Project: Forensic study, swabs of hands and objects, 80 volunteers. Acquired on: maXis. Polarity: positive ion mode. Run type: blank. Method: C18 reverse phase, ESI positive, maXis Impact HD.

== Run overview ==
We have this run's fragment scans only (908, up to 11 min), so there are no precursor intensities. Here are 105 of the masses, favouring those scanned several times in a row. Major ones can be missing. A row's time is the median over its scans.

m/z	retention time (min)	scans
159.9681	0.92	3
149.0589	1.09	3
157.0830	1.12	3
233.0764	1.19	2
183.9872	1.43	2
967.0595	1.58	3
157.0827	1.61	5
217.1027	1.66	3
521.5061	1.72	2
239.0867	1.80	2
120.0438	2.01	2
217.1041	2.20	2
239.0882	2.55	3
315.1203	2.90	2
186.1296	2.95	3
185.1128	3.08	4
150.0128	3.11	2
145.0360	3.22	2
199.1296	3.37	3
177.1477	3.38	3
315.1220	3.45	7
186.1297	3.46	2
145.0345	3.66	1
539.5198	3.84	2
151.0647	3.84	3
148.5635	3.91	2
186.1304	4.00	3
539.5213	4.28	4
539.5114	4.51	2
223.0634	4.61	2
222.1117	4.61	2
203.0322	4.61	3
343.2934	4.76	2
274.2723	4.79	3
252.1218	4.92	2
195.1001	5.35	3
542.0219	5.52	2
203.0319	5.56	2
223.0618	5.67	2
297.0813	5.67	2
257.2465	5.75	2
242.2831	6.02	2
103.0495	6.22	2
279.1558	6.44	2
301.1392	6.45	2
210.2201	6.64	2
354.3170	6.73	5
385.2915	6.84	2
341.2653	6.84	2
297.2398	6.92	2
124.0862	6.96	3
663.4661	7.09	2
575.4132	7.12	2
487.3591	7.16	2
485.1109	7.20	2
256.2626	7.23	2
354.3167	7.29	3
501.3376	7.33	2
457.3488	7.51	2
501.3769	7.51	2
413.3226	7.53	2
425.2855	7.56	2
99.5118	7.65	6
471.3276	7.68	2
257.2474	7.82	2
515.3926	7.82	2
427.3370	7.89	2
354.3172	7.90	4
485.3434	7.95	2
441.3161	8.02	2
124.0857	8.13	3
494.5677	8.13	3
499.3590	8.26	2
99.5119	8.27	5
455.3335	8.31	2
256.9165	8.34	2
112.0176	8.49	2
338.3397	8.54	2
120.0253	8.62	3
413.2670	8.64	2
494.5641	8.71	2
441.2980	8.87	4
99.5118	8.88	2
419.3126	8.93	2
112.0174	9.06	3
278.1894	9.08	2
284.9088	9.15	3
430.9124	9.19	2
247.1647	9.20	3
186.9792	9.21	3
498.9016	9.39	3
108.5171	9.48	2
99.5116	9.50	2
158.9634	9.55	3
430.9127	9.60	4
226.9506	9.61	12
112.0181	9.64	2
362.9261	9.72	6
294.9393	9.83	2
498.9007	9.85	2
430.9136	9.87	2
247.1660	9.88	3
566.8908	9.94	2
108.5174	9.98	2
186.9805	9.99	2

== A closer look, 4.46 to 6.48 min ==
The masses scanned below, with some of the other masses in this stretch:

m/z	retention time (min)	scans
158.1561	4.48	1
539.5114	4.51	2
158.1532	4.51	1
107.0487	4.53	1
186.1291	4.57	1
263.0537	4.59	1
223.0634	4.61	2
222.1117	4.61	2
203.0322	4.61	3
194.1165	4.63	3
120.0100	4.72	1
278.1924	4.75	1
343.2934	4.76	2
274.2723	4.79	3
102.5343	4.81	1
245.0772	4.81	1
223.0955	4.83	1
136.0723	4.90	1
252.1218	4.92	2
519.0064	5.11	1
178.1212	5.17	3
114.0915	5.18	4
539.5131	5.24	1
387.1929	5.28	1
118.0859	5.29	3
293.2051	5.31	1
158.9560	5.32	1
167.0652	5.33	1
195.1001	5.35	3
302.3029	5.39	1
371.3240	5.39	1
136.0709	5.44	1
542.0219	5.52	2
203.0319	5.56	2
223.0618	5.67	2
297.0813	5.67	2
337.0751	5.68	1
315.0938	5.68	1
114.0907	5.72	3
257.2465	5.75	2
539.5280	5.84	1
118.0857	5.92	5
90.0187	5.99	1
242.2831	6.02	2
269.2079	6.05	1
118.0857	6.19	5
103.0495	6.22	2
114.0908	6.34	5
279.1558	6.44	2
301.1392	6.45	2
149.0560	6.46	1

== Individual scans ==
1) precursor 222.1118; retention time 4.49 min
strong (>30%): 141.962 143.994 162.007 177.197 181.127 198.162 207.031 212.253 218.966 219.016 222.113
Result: Tentative composition C12H16NO3+. Much of the strong signal is not assigned to this ion.

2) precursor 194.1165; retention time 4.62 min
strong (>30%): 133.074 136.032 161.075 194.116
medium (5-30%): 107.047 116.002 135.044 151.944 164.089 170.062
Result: Tentative composition C11H16NO2+. Much of the strong signal is not assigned to this ion.

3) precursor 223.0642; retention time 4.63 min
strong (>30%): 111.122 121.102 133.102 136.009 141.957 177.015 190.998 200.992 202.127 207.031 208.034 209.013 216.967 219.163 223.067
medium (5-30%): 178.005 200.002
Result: Mass differences fit C2H7N to 178.005. Formula: undetermined. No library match.

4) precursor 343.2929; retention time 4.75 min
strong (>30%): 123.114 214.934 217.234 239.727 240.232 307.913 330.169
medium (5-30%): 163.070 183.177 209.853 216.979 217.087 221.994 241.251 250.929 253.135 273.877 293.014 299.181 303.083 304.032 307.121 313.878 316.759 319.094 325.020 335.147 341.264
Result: Ion formula C19H39N2O3+; adduct and structure open. This scan alone may not settle the call. Much of the strong signal is not assigned to this ion.

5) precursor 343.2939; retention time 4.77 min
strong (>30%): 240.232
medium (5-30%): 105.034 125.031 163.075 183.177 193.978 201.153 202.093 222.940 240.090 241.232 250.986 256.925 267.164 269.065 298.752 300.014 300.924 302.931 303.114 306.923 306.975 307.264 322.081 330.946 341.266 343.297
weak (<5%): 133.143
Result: Ion formula C19H39N2O3+; adduct and structure open.

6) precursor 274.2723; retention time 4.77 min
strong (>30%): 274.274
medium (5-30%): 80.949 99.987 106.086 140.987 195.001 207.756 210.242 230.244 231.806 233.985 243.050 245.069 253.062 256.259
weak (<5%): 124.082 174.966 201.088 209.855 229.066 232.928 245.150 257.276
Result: Tentative composition C16H36NO2+. This scan alone may not settle the call.

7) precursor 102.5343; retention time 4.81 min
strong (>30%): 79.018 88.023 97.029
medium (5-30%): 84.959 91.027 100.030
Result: Formula: undetermined. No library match.

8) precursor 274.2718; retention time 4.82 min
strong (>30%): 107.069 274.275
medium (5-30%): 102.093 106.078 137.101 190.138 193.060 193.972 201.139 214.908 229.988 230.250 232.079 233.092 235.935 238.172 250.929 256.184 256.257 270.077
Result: Tentative composition C16H36NO2+. This scan alone may not settle the call. Much of the strong signal is not assigned to this ion.

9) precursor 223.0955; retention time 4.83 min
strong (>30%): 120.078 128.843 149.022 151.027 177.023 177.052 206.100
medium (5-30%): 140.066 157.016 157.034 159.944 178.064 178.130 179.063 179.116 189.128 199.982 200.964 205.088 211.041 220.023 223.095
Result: C12H15O4+; most likely C12H14O4 as [M+H]+. No structure assigned. Much of the strong signal is not assigned to this ion.

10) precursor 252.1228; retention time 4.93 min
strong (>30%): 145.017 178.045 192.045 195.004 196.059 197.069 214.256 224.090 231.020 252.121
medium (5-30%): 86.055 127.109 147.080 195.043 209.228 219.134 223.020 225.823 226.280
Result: Tentative composition C13H18NO4+. This scan alone may not settle the call. Much of the strong signal is not assigned to this ion.

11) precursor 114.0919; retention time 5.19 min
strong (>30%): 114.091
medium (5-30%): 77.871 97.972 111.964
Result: Ion formula C6H12NO+; adduct and structure open. This scan alone may not settle the call.

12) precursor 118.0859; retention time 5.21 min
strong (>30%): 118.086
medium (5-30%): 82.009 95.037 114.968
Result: Tentative composition C5H12NO2+.

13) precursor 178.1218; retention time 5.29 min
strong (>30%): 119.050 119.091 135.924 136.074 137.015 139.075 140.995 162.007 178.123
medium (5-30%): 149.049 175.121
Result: Tentative composition C11H16NO+. Much of the strong signal is not assigned to this ion.

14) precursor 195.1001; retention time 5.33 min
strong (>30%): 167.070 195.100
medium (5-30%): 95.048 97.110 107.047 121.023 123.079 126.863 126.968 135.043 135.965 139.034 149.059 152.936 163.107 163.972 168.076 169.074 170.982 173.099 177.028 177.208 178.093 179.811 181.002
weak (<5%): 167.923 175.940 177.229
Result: C11H15O3+; most likely C11H14O3 as [M+H]+. No structure assigned.

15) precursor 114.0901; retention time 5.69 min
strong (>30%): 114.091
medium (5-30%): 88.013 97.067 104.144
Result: Tentative composition C6H12NO+. This scan alone may not settle the call.

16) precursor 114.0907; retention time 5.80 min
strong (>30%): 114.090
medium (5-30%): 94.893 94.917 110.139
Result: Tentative composition C6H12NO+.

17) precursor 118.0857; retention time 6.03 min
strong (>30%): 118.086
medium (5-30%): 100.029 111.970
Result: Tentative composition C5H12NO2+. This scan alone may not settle the call.

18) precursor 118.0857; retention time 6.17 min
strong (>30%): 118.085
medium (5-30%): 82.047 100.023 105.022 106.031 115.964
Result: Tentative composition C5H12NO2+.

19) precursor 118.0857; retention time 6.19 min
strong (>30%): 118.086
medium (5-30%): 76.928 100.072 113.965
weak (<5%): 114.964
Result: Ion formula C5H12NO2+; adduct and structure open.

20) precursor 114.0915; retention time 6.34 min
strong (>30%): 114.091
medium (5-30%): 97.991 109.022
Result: Ion formula C6H12NO+; adduct and structure open. This scan alone may not settle the call.

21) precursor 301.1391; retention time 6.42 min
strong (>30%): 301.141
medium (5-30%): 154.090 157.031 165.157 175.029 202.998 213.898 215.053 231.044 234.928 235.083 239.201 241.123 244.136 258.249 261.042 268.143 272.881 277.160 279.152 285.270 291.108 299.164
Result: Tentative composition C16H22NaO4+. Another ion of the same compound would help confirm this. Much of the strong signal is not assigned to this ion.

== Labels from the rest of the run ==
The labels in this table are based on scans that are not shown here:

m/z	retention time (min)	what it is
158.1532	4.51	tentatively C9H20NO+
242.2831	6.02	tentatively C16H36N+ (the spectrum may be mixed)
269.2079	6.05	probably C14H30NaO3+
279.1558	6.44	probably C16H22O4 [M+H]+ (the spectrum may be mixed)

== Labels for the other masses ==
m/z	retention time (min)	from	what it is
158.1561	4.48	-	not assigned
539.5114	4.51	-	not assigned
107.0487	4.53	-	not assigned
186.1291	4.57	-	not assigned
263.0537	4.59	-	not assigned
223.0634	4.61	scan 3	not assigned
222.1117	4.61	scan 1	tentatively C12H16NO3+ (the spectrum may be mixed)
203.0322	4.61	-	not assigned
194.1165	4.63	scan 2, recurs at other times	tentatively C11H16NO2+ (the spectrum may be mixed) (perhaps background, or a peak's tail)
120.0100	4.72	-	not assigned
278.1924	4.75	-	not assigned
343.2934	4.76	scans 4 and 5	probably C19H39N2O3+ (the spectrum may be mixed)
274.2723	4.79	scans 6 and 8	tentatively C16H36NO2+
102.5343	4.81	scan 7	not assigned
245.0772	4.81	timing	probably [M+Na]+ of the molecule that gives 223.0955 (C12H14O4)
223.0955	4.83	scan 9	probably C12H14O4 [M+H]+ (the spectrum may be mixed)
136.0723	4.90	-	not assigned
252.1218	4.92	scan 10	tentatively C13H18NO4+ (the spectrum may be mixed)
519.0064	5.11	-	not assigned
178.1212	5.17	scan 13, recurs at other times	tentatively C11H16NO+ (the spectrum may be mixed) (perhaps background, or a peak's tail)
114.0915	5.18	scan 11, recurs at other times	probably C6H12NO+ (perhaps background, or a peak's tail)
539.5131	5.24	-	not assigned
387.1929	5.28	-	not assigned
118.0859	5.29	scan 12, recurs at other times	tentatively C5H12NO2+ (perhaps background, or a peak's tail)
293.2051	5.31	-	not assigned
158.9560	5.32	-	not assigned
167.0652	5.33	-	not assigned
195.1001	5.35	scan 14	probably C11H14O3 [M+H]+
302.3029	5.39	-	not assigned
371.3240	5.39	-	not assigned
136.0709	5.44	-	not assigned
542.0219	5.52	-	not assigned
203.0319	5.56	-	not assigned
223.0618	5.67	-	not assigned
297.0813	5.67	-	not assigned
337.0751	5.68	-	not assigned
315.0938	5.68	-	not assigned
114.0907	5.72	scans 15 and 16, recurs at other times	tentatively C6H12NO+ (perhaps background, or a peak's tail)
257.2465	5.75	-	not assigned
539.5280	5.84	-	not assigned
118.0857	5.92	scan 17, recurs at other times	tentatively C5H12NO2+ (perhaps background, or a peak's tail)
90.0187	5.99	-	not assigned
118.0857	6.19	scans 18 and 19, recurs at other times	tentatively C5H12NO2+ (perhaps background, or a peak's tail)
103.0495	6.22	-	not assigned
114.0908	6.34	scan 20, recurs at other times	probably C6H12NO+ (perhaps background, or a peak's tail)
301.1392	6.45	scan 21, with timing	probably [M+Na]+ of the molecule that gives 279.1558 (C16H22O4)
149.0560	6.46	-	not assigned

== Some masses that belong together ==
- At 4.83 min, 2 masses probably come from one molecule, C12H14O4: 223.0955 [M+H]+ and 245.0772 [M+Na]+.
- At 6.44 min, 2 masses probably come from one molecule, C16H22O4: 279.1558 [M+H]+ and 301.1392 [M+Na]+.